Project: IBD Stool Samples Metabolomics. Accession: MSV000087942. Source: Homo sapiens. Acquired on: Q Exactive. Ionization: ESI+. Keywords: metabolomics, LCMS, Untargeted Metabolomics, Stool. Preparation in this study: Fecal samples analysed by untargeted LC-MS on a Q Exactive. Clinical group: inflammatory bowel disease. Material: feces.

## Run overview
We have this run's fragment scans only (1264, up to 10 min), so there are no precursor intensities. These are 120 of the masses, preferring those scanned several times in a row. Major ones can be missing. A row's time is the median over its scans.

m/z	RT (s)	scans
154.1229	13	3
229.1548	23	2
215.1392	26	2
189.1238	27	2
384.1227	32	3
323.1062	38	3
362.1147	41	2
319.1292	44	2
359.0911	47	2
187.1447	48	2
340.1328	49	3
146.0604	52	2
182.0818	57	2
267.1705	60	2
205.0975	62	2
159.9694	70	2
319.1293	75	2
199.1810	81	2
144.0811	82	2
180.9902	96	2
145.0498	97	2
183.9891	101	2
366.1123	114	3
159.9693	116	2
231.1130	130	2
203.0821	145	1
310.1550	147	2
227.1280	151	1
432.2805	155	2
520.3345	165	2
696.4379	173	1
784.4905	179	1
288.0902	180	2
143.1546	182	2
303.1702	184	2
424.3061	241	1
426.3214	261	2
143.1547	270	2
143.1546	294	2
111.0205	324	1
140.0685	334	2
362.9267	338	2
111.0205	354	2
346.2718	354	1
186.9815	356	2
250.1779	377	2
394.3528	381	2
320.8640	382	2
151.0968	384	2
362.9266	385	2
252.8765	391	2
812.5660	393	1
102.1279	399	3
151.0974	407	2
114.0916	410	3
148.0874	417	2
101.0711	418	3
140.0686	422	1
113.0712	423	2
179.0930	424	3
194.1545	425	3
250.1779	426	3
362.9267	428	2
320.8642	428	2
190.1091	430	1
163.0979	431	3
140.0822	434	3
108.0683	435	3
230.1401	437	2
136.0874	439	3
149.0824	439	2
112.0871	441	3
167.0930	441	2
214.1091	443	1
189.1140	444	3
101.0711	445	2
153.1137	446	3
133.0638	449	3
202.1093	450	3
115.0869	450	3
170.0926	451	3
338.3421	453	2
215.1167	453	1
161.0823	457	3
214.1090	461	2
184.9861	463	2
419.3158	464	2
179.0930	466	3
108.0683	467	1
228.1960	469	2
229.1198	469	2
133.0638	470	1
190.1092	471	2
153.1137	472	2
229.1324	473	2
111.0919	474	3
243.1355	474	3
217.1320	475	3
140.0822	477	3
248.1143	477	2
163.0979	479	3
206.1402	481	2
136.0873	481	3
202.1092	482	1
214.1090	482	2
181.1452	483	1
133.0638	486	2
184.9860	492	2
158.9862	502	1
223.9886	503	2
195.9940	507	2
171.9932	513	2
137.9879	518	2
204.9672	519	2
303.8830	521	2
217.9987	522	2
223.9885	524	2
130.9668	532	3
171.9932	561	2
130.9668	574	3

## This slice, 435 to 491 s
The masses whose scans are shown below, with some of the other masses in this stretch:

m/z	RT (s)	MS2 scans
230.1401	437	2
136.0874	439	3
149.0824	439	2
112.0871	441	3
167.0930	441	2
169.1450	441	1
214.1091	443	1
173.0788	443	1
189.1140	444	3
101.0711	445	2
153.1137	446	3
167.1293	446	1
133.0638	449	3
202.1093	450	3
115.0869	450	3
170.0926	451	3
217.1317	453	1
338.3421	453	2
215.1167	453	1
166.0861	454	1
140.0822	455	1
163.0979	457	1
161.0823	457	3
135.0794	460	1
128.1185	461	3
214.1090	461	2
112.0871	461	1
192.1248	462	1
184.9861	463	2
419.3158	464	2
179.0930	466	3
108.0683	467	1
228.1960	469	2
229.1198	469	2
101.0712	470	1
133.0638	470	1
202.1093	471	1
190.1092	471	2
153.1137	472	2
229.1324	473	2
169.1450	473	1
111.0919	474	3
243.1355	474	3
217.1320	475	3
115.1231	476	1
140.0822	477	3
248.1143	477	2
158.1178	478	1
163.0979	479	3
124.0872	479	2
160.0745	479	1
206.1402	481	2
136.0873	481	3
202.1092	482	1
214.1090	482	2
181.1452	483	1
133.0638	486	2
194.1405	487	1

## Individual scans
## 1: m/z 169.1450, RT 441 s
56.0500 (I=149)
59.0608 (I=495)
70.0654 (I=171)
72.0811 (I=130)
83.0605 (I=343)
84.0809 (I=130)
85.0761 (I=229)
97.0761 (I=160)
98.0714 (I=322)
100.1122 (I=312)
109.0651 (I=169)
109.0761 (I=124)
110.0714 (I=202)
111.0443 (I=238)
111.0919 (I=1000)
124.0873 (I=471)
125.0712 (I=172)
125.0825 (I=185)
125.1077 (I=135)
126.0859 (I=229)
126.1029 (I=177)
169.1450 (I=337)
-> C8H17N4+; most likely C8H16N4 as [M+H]+. No structure assigned. Confidence 0.81.
Fragment ions: 169.1450: precursor; 126.1029: C6H12N3+ (loss of C2H5N); 125.1077: C7H13N2+ (loss of CH4N2); 125.0825: C5H9N4+ (loss of C3H8); 124.0873: C6H10N3+ (loss of C2H7N); 111.0919: C6H11N2+ (loss of C2H6N2); 110.0714: C5H8N3+ (loss of C3H9N); 109.0761: C6H9N2+ (loss of C2H8N2); 100.1122: C6H14N+ (loss of C2H3N3); 98.0714: C4H8N3+ (loss of C4H9N); 97.0761: C5H9N2+ (loss of C3H8N2); 85.0761: C4H9N2+ (loss of C4H8N2); 84.0809: C5H10N+ (loss of C3H7N3); 83.0605: C4H7N2+ (loss of C4H10N2); 72.0811: C4H10N+ (loss of C4H7N3); 70.0654: C4H8N+ (loss of C4H9N3); 59.0608: C2H7N2+ (loss of C6H10N2); 56.0500: C3H6N+ (loss of C5H11N3)

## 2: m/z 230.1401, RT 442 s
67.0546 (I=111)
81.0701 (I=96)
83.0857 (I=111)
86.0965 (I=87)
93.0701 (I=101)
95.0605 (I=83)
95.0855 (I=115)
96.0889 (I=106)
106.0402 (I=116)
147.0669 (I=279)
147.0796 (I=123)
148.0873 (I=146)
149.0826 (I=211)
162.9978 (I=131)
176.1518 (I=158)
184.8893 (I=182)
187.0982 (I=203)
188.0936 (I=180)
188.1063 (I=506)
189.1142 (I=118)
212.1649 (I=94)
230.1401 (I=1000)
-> The ion is C12H16N5+. Another ion of the same compound would help confirm this. Confidence 0.95.
Fragment ions: 230.1401: precursor; 189.1142: C10H13N4+ (loss of C2H3N); 188.1063: C10H12N4+•; 188.0936: C9H10N5+ (loss of C3H6); 187.0982: C10H11N4+ (loss of C2H5N); 149.0826: C7H9N4+ (loss of C5H7N); 148.0873: C8H10N3+ (loss of C4H6N2); 147.0796: C8H9N3+•; 147.0669: C7H7N4+ (loss of C5H9N); 106.0402: C5H4N3+ (loss of C7H12N2); 95.0855: C7H11+ (loss of C5H5N5); 95.0605: C5H7N2+ (loss of C7H9N3); 93.0701: C7H9+ (loss of C5H7N5); 86.0965: C5H12N+ (loss of C7H4N4); 83.0857: C6H11+ (loss of C6H5N5); 81.0701: C6H9+ (loss of C6H7N5); 67.0546: C5H7+ (loss of C7H9N5)

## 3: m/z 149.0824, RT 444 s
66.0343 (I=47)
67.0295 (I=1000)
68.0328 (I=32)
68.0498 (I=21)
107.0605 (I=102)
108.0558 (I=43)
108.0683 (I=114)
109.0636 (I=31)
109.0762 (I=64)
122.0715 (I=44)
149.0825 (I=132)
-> The ion is C7H9N4+. Confidence 1.00.
Fragment ions: 149.0825: precursor; 122.0715: C6H8N3+ (loss of HCN); 109.0762: C6H9N2+ (loss of CN2); 108.0683: C6H8N2+•; 108.0558: C5H6N3+ (loss of C2H3N); 107.0605: C6H7N2+ (loss of CH2N2); 67.0295: C3H3N2+ (loss of C4H6N2); 66.0343: C4H4N+ (loss of C3H5N3)

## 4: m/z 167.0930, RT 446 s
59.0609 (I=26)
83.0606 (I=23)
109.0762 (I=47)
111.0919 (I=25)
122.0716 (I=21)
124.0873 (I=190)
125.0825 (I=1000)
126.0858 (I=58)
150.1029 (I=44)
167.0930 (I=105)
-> C7H11N4O+; most likely C7H10N4O as [M+H]+. No structure assigned. Confidence 0.95. Likely class: Organonitrogen compounds.
Fragment ions: 167.0930: precursor; 125.0825: C5H9N4+ (loss of C2H2O); 124.0873: C6H10N3+ (loss of HNCO); 109.0762: C6H9N2+ (loss of CH2N2O)
Ranked candidates for C7H10N4O [M+H]+: CC(=O)Nc1nc(C)nc(C)n1 (in silico) 6%; CC(=O)Nc1nnc(C)c(C)n1 (in silico) 5%; N-[6-(methylamino)pyrimidin-4-yl]acetamide, CNc1cc(NC(C)=O)ncn1 4%; other 85%

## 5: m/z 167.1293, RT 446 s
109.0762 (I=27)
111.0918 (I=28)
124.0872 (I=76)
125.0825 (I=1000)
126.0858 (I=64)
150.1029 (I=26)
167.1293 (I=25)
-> C8H15N4+; most likely C8H14N4 as [M+H]+. No structure assigned. Confidence 0.87.
Fragment ions: 167.1293: precursor; 125.0825: C5H9N4+ (loss of C3H6); 124.0872: C6H10N3+ (loss of C2H5N)

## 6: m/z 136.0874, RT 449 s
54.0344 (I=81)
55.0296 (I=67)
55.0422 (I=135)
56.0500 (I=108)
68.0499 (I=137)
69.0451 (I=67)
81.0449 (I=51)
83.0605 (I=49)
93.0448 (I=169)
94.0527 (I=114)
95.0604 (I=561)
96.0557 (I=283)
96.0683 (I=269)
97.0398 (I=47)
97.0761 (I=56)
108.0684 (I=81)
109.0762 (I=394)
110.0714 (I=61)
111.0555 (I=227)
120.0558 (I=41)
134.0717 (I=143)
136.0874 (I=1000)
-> The ion is C7H10N3+. Confidence 0.94.
Fragment ions: 136.0874: precursor; 120.0558: C6H6N3+ (loss of CH4); 110.0714: C5H8N3+ (loss of C2H2); 109.0762: C6H9N2+ (loss of HCN); 108.0684: C6H8N2+•; 97.0761: C5H9N2+ (loss of C2HN); 96.0557: C4H6N3+ (loss of C3H4); 95.0604: C5H7N2+ (loss of C2H3N); 94.0527: C5H6N2+•; 93.0448: C5H5N2+ (loss of C2H5N); 83.0605: C4H7N2+ (loss of C3H3N); 81.0449: C4H5N2+ (loss of C3H5N); 69.0451: C3H5N2+ (loss of C4H5N); 68.0499: C4H6N+ (loss of C3H4N2); 56.0500: C3H6N+ (loss of C4H4N2); 55.0296: C2H3N2+ (loss of C5H7N); 54.0344: C3H4N+ (loss of C4H6N2)

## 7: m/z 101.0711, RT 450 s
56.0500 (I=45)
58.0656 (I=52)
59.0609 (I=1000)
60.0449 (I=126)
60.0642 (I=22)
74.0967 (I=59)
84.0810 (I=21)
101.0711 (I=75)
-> C4H9N2O+; most likely C4H8N2O as [M+H]+. No structure assigned. Confidence 0.81.
Fragment ions: 101.0711: precursor; 60.0449: C2H6NO+ (loss of C2H3N); 59.0609: C2H7N2+ (loss of C2H2O); 58.0656: C3H8N+ (loss of HNCO); 56.0500: C3H6N+ (loss of CH3NO)

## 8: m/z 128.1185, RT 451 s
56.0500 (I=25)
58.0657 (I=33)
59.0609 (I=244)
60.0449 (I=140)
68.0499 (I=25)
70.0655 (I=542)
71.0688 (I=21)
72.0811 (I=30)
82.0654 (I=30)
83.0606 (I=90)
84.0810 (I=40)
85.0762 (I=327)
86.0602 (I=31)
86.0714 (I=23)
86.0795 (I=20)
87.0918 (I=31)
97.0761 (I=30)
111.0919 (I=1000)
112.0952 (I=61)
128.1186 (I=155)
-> The ion is C6H14N3+. Confidence 1.00.
Fragment ions: 128.1186: precursor; 111.0919: C6H11N2+ (loss of NH3); 85.0762: C4H9N2+ (loss of C2H5N); 83.0606: C4H7N2+ (loss of C2H7N); 70.0655: C4H8N+ (loss of C2H6N2); 59.0609: C2H7N2+ (loss of C4H7N)
Ranked candidates for C6H13N3 [M+H]+: 2-(2-methyl-4,5-dihydroimidazol-1-yl)ethanamine, CC1=NCCN1CCN 10%; other 90%

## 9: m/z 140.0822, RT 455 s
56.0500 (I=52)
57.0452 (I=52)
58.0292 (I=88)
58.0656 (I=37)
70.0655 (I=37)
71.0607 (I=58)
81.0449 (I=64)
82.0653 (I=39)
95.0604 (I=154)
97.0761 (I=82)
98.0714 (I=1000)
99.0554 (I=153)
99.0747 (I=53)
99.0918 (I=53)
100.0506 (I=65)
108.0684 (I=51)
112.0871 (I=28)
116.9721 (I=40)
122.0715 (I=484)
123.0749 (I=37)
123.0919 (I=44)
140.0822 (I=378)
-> C6H10N3O+; most likely C6H9N3O as [M+H]+. No structure assigned. Confidence 0.85.
Fragment ions: 140.0822: precursor; 122.0715: C6H8N3+ (loss of H2O); 100.0506: C3H6N3O+ (loss of C3H4); 99.0554: C4H7N2O+ (loss of C2H3N); 98.0714: C4H8N3+ (loss of C2H2O); 97.0761: C5H9N2+ (loss of HNCO); 95.0604: C5H7N2+ (loss of CH3NO); 81.0449: C4H5N2+ (loss of C2H5NO); 71.0607: C3H7N2+ (loss of C3H3NO); 58.0292: C2H4NO+ (loss of C4H6N2); 57.0452: C2H5N2+ (loss of C4H5NO); 56.0500: C3H6N+ (loss of C3H4N2O)

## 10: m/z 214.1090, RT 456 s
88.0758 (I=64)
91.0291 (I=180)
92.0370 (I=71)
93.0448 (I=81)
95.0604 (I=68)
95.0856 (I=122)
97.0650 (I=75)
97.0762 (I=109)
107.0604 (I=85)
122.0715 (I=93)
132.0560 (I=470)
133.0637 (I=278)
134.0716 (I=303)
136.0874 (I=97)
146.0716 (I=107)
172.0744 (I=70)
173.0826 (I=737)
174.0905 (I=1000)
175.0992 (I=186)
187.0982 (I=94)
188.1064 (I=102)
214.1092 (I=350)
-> The ion is C11H12N5+. Confidence 0.96.
Fragment ions: 214.1092: precursor; 188.1064: C10H12N4+•; 187.0982: C10H11N4+ (loss of HCN); 174.0905: C9H10N4+•; 173.0826: C9H9N4+ (loss of C2H3N); 146.0716: C8H8N3+ (loss of C3H4N2); 136.0874: C7H10N3+ (loss of C4H2N2); 134.0716: C7H8N3+ (loss of C4H4N2); 133.0637: C7H7N3+•; 132.0560: C7H6N3+ (loss of C4H6N2); 122.0715: C6H8N3+ (loss of C5H4N2); 107.0604: C6H7N2+ (loss of C5H5N3); 97.0762: C5H9N2+ (loss of C6H3N3); 95.0604: C5H7N2+ (loss of C6H5N3); 93.0448: C5H5N2+ (loss of C6H7N3); 91.0291: C5H3N2+ (loss of C6H9N3)

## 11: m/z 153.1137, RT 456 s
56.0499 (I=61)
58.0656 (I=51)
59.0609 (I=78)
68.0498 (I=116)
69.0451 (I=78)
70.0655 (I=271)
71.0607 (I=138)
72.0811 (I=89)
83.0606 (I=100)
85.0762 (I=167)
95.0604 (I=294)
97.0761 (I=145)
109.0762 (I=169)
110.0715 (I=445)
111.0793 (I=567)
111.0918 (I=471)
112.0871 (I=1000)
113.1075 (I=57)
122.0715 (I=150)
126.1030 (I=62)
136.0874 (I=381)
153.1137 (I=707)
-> The ion is C7H13N4+. Confidence 0.98.
Fragment ions: 153.1137: precursor; 136.0874: C7H10N3+ (loss of NH3); 126.1030: C6H12N3+ (loss of HCN); 122.0715: C6H8N3+ (loss of CH5N); 113.1075: C6H13N2+ (loss of CN2); 112.0871: C5H10N3+ (loss of C2H3N); 111.0918: C6H11N2+ (loss of CH2N2); 110.0715: C5H8N3+ (loss of C2H5N); 109.0762: C6H9N2+ (loss of CH4N2); 97.0761: C5H9N2+ (loss of C2H4N2); 95.0604: C5H7N2+ (loss of C2H6N2); 85.0762: C4H9N2+ (loss of C3H4N2); 83.0606: C4H7N2+ (loss of C3H6N2); 72.0811: C4H10N+ (loss of C3H3N3); 71.0607: C3H7N2+ (loss of C4H6N2); 70.0655: C4H8N+ (loss of C3H5N3); 69.0451: C3H5N2+ (loss of C4H8N2); 68.0498: C4H6N+ (loss of C3H7N3); 59.0609: C2H7N2+ (loss of C5H6N2); 58.0656: C3H8N+ (loss of C4H5N3); 56.0499: C3H6N+ (loss of C4H7N3)

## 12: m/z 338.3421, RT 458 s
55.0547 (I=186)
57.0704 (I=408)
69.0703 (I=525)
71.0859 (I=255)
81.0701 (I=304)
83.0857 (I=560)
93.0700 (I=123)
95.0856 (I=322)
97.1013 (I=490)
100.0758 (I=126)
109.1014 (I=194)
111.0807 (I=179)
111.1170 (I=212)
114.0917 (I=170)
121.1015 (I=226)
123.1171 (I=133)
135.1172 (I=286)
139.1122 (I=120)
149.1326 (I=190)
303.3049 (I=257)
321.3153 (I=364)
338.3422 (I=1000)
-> C22H43NO, seen as [M+H]+: FA 22:1 amide. The chain is known only by its carbons and double bonds. Class: fatty acid amide.
Fragment ions: 338.3422: precursor; 321.3153: C22H41O+ (loss of NH3); 303.3049: C22H39+ (loss of H2O + NH3); 149.1326: C11H17+; 139.1122: C9H15O+ (loss of C13H29N); 135.1172: C10H15+; 123.1171: C9H15+; 121.1015: C9H13+; 114.0917: C6H12NO+; 111.1170: C8H15+; 111.0807: C7H11O+; 109.1014: C8H13+; 100.0758: C5H10NO+; 97.1013: C7H13+; 95.0856: C7H11+; 93.0700: C7H9+; 83.0857: C6H11+; 81.0701: C6H9+; 71.0859: C5H11+; 69.0703: C5H9+; 57.0704: C4H9+; 55.0547: C4H7+

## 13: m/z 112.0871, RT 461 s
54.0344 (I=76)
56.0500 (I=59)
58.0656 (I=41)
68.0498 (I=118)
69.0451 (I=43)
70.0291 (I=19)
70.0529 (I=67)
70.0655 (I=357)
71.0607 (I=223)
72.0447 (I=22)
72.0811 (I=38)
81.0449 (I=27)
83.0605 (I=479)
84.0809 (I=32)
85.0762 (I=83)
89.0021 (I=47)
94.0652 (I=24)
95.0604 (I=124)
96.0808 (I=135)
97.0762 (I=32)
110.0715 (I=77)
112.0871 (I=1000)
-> The ion is C5H10N3+. Confidence 1.00.
Fragment ions: 112.0871: precursor; 95.0604: C5H7N2+ (loss of NH3); 85.0762: C4H9N2+ (loss of HCN); 83.0605: C4H7N2+ (loss of CH3N); 81.0449: C4H5N2+ (loss of CH5N); 72.0811: C4H10N+ (loss of CN2); 71.0607: C3H7N2+ (loss of C2H3N); 70.0655: C4H8N+ (loss of CH2N2); 69.0451: C3H5N2+ (loss of C2H5N); 68.0498: C4H6N+ (loss of CH4N2); 58.0656: C3H8N+ (loss of C2H2N2); 56.0500: C3H6N+ (loss of C2H4N2); 54.0344: C3H4N+ (loss of C2H6N2)

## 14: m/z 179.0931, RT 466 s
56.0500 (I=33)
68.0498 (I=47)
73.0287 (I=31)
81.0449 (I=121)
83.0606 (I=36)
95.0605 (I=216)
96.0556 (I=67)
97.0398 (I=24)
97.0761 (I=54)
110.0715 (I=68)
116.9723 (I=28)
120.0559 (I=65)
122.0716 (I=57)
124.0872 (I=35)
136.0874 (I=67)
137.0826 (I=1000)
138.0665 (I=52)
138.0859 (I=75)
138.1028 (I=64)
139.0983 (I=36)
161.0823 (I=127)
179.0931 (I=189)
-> The ion is C8H11N4O+. Confidence 0.96.
Fragment ions: 179.0931: precursor; 161.0823: C8H9N4+ (loss of H2O); 138.0665: C6H8N3O+ (loss of C2H3N); 137.0826: C6H9N4+ (loss of C2H2O); 136.0874: C7H10N3+ (loss of HNCO); 122.0716: C6H8N3+ (loss of C2H3NO); 120.0559: C6H6N3+ (loss of C2H5NO); 110.0715: C5H8N3+ (loss of C3H3NO); 97.0761: C5H9N2+ (loss of C3H2N2O); 96.0556: C4H6N3+ (loss of C4H5NO); 95.0605: C5H7N2+ (loss of C3H4N2O); 81.0449: C4H5N2+ (loss of C4H6N2O); 68.0498: C4H6N+ (loss of C4H5N3O)

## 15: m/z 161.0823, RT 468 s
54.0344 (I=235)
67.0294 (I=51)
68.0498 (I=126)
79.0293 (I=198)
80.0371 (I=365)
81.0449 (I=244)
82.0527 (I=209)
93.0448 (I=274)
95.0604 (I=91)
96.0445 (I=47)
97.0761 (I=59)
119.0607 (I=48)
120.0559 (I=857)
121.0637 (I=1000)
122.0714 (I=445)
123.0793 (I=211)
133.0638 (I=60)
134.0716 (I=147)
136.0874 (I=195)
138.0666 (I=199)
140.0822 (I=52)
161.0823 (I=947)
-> The ion is C8H9N4+. Confidence 1.00.
Fragment ions: 161.0823: precursor; 134.0716: C7H8N3+ (loss of HCN); 122.0714: C6H8N3+ (loss of C2HN); 121.0637: C6H7N3+•; 120.0559: C6H6N3+ (loss of C2H3N); 119.0607: C7H7N2+ (loss of CH2N2); 95.0604: C5H7N2+ (loss of C3H2N2); 93.0448: C5H5N2+ (loss of C3H4N2); 81.0449: C4H5N2+ (loss of C4H4N2); 80.0371: C4H4N2+•; 79.0293: C4H3N2+ (loss of C4H6N2); 68.0498: C4H6N+ (loss of C4H3N3); 67.0294: C3H3N2+ (loss of C5H6N2); 54.0344: C3H4N+ (loss of C5H5N3)

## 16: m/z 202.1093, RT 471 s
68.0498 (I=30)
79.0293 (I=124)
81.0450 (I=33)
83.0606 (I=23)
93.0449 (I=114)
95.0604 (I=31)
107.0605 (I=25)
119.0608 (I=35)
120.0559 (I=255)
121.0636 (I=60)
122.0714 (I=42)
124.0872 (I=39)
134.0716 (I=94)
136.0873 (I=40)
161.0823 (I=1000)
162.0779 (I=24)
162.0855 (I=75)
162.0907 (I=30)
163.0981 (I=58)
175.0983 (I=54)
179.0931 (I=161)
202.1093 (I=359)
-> The ion is C10H12N5+. Confidence 0.99.
Fragment ions: 202.1093: precursor; 175.0983: C9H11N4+ (loss of HCN); 163.0981: C8H11N4+ (loss of C2HN); 161.0823: C8H9N4+ (loss of C2H3N); 134.0716: C7H8N3+ (loss of C3H4N2); 122.0714: C6H8N3+ (loss of C4H4N2); 120.0559: C6H6N3+ (loss of C4H6N2); 93.0449: C5H5N2+ (loss of C5H7N3); 79.0293: C4H3N2+ (loss of C6H9N3)

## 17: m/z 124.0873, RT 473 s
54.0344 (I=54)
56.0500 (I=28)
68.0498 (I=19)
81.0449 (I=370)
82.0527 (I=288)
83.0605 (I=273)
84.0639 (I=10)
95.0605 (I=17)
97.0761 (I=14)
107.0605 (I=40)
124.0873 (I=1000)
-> The ion is C6H10N3+. Confidence 1.00.
Fragment ions: 124.0873: precursor; 107.0605: C6H7N2+ (loss of NH3); 95.0605: C5H7N2+ (loss of CH3N); 83.0605: C4H7N2+ (loss of C2H3N); 81.0449: C4H5N2+ (loss of C2H5N); 68.0498: C4H6N+ (loss of C2H4N2); 56.0500: C3H6N+ (loss of C3H4N2); 54.0344: C3H4N+ (loss of C3H6N2)

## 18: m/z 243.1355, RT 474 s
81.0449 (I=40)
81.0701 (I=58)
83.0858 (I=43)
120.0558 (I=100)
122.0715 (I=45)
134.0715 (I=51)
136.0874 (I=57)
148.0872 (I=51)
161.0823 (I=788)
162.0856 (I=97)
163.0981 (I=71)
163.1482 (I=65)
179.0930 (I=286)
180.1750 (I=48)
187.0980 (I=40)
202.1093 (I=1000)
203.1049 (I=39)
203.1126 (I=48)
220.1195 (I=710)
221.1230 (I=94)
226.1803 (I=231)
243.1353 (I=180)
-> The ion is C12H15N6+. Another ion of the same compound would help confirm this. Confidence 0.97.
Fragment ions: 243.1353: precursor; 202.1093: C10H12N5+ (loss of C2H3N); 187.0980: C10H11N4+ (loss of C2H4N2); 163.0981: C8H11N4+ (loss of C4H4N2); 161.0823: C8H9N4+ (loss of C4H6N2); 148.0872: C8H10N3+ (loss of C4H5N3); 136.0874: C7H10N3+ (loss of C5H5N3); 134.0715: C7H8N3+ (loss of C5H7N3); 122.0715: C6H8N3+ (loss of C6H7N3); 120.0558: C6H6N3+ (loss of C6H9N3); 83.0858: C6H11+ (loss of C6H4N6); 81.0701: C6H9+ (loss of C6H6N6); 81.0449: C4H5N2+ (loss of C8H10N4)

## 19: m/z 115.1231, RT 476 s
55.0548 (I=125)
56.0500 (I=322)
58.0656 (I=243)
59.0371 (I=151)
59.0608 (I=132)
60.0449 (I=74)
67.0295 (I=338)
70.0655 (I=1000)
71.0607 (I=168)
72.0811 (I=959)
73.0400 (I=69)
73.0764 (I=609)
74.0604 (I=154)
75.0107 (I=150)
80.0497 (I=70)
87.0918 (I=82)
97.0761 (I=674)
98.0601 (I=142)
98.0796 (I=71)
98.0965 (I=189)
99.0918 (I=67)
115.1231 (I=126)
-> C6H15N2+; most likely C6H14N2 as [M+H]+. No structure assigned. Confidence 0.95.
Fragment ions: 115.1231: precursor; 99.0918: C5H11N2+ (loss of CH4); 98.0965: C6H12N+ (loss of NH3); 87.0918: C4H11N2+ (loss of C2H4); 73.0764: C3H9N2+ (loss of C3H6); 72.0811: C4H10N+ (loss of C2H5N); 71.0607: C3H7N2+ (loss of C3H8); 70.0655: C4H8N+ (loss of C2H7N); 59.0608: C2H7N2+ (loss of C4H8); 58.0656: C3H8N+ (loss of C3H7N); 56.0500: C3H6N+ (loss of C3H9N); 55.0548: C4H7+ (loss of C2H8N2)

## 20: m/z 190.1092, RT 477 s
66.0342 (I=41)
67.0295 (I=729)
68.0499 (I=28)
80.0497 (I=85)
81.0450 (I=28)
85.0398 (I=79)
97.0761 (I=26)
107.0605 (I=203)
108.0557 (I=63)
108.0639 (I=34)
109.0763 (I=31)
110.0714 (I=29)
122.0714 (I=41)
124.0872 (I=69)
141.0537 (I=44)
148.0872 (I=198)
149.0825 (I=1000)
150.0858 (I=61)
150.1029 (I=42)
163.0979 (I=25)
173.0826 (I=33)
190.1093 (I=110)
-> The ion is C9H12N5+. Confidence 0.99.
Fragment ions: 190.1093: precursor; 150.1029: C8H12N3+ (loss of CN2); 149.0825: C7H9N4+ (loss of C2H3N); 148.0872: C8H10N3+ (loss of CH2N2); 124.0872: C6H10N3+ (loss of C3H2N2); 122.0714: C6H8N3+ (loss of C3H4N2); 108.0557: C5H6N3+ (loss of C4H6N2); 107.0605: C6H7N2+ (loss of C3H5N3); 80.0497: C5H6N+ (loss of C4H6N4); 67.0295: C3H3N2+ (loss of C6H9N3); 66.0342: C4H4N+ (loss of C5H8N4)

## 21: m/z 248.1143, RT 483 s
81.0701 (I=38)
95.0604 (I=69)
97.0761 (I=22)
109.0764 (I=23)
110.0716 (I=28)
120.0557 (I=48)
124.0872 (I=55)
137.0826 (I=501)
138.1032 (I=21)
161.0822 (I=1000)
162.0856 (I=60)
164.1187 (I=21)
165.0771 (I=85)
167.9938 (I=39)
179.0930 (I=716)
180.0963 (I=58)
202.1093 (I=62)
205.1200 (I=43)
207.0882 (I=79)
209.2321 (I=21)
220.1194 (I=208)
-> Tentative composition C11H14N5O2+. Confidence 0.61.
Fragment ions: 220.1194: C10H14N5O+ (loss of CO); 207.0882: C9H11N4O2+ (loss of C2H3N); 202.1093: C10H12N5+ (loss of CH2O2); 179.0930: C8H11N4O+ (loss of C3H3NO); 165.0771: C7H9N4O+ (loss of C4H5NO); 161.0822: C8H9N4+ (loss of C3H5NO2); 137.0826: C6H9N4+ (loss of C5H5NO2); 124.0872: C6H10N3+ (loss of C5H4N2O2); 120.0557: C6H6N3+ (loss of C5H8N2O2); 95.0604: C5H7N2+ (loss of C6H7N3O2)

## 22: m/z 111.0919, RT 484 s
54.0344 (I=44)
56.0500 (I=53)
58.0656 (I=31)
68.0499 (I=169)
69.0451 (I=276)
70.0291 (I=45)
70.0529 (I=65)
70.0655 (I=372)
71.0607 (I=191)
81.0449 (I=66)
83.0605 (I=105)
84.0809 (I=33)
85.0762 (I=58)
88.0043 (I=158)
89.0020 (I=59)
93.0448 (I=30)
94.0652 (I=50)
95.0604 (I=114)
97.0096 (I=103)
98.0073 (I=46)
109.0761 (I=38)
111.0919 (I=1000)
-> The ion is C6H11N2+. Confidence 1.00.
Fragment ions: 111.0919: precursor; 95.0604: C5H7N2+ (loss of CH4); 94.0652: C6H8N+ (loss of NH3); 85.0762: C4H9N2+ (loss of C2H2); 84.0809: C5H10N+ (loss of HCN); 83.0605: C4H7N2+ (loss of C2H4); 81.0449: C4H5N2+ (loss of C2H6); 71.0607: C3H7N2+ (loss of C3H4); 70.0655: C4H8N+ (loss of C2H3N); 69.0451: C3H5N2+ (loss of C3H6); 68.0499: C4H6N+ (loss of C2H5N); 58.0656: C3H8N+ (loss of C3H3N); 56.0500: C3H6N+ (loss of C3H5N); 54.0344: C3H4N+ (loss of C3H7N)

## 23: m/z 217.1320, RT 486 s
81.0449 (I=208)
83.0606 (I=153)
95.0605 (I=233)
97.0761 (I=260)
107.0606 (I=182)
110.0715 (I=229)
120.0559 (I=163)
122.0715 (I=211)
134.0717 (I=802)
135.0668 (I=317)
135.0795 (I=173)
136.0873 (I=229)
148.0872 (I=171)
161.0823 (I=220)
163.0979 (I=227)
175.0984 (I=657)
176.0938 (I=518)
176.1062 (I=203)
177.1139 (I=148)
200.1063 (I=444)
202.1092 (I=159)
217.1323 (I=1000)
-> Precursor loses NH3 to 200.1063. Low-mass fragments fit 163.0979 C8H11N4+, 161.0823 C8H9N4+, 148.0872 C8H10N3+, 107.0606 C6H7N2+, 97.0761 C5H9N2+, 95.0605 C5H7N2+, 83.0606 C4H7N2+, 81.0449 C4H5N2+.

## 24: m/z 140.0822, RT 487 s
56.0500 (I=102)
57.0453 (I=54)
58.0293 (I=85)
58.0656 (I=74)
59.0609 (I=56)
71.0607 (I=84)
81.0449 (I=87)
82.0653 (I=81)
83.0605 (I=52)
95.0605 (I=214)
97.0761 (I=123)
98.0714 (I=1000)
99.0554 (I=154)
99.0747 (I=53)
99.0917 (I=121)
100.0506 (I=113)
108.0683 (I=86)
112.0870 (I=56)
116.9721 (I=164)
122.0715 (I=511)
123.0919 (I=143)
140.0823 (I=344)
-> C6H10N3O+; most likely C6H9N3O as [M+H]+. No structure assigned. Confidence 0.85.
Fragment ions: 140.0823: precursor; 122.0715: C6H8N3+ (loss of H2O); 112.0870: C5H10N3+ (loss of CO); 100.0506: C3H6N3O+ (loss of C3H4); 99.0554: C4H7N2O+ (loss of C2H3N); 98.0714: C4H8N3+ (loss of C2H2O); 97.0761: C5H9N2+ (loss of HNCO); 95.0605: C5H7N2+ (loss of CH3NO); 83.0605: C4H7N2+ (loss of C2H3NO); 82.0653: C5H8N+ (loss of CH2N2O); 81.0449: C4H5N2+ (loss of C2H5NO); 71.0607: C3H7N2+ (loss of C3H3NO); 59.0609: C2H7N2+ (loss of C4H3NO); 58.0656: C3H8N+ (loss of C3H2N2O); 58.0293: C2H4NO+ (loss of C4H6N2); 57.0453: C2H5N2+ (loss of C4H5NO); 56.0500: C3H6N+ (loss of C3H4N2O)

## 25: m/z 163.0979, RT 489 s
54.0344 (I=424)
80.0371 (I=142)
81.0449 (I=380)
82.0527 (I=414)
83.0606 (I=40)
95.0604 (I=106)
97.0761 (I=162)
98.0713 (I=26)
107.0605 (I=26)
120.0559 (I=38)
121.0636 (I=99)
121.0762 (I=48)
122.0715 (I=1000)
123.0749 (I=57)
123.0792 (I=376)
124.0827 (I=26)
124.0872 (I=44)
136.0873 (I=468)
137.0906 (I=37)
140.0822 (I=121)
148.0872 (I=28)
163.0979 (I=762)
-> The ion is C8H11N4+. Confidence 1.00.
Fragment ions: 163.0979: precursor; 136.0873: C7H10N3+ (loss of HCN); 124.0872: C6H10N3+ (loss of C2HN); 123.0792: C6H9N3+•; 122.0715: C6H8N3+ (loss of C2H3N); 121.0762: C7H9N2+ (loss of CH2N2); 97.0761: C5H9N2+ (loss of C3H2N2); 95.0604: C5H7N2+ (loss of C3H4N2); 81.0449: C4H5N2+ (loss of C4H6N2); 80.0371: C4H4N2+•; 54.0344: C3H4N+ (loss of C5H7N3)

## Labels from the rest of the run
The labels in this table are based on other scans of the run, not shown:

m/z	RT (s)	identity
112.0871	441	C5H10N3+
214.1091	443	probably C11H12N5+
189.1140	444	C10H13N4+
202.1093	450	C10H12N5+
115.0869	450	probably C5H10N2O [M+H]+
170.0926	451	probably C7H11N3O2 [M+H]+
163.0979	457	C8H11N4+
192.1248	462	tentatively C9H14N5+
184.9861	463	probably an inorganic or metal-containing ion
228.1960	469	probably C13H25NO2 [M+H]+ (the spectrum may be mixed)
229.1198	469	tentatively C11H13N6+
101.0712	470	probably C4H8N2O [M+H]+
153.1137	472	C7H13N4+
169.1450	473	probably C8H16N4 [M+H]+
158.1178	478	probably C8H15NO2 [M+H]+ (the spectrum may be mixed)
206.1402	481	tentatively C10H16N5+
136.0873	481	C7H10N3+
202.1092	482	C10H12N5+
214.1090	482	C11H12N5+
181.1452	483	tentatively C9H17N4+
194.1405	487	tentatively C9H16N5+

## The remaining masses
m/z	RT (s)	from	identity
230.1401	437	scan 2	probably C12H16N5+
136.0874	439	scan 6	C7H10N3+
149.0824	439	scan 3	C7H9N4+
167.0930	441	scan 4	probably C7H10N4O [M+H]+
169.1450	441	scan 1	probably C8H16N4 [M+H]+
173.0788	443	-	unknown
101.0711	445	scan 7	probably C4H8N2O [M+H]+
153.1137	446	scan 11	C7H13N4+
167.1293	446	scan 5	probably C8H14N4 [M+H]+
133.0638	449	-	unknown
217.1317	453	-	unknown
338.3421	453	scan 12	putatively FA 22:1 amide, C22H43NO [M+H]+, usually a lab contaminant
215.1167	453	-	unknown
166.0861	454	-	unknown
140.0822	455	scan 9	probably C6H9N3O [M+H]+
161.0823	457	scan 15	C8H9N4+
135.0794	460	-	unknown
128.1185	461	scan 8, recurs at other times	C6H14N3+ (perhaps background, or a peak's tail)
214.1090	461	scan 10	C11H12N5+
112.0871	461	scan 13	C5H10N3+
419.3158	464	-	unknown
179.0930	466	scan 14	C8H11N4O+
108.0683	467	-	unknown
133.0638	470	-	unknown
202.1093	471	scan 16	C10H12N5+
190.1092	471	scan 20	C9H12N5+
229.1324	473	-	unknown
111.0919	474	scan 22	C6H11N2+
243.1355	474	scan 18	probably C12H15N6+
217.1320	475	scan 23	unknown
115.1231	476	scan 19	probably C6H14N2 [M+H]+
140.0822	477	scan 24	probably C6H9N3O [M+H]+
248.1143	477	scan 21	tentatively C11H14N5O2+
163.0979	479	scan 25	C8H11N4+
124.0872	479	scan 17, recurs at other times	C6H10N3+ (perhaps background, or a peak's tail)
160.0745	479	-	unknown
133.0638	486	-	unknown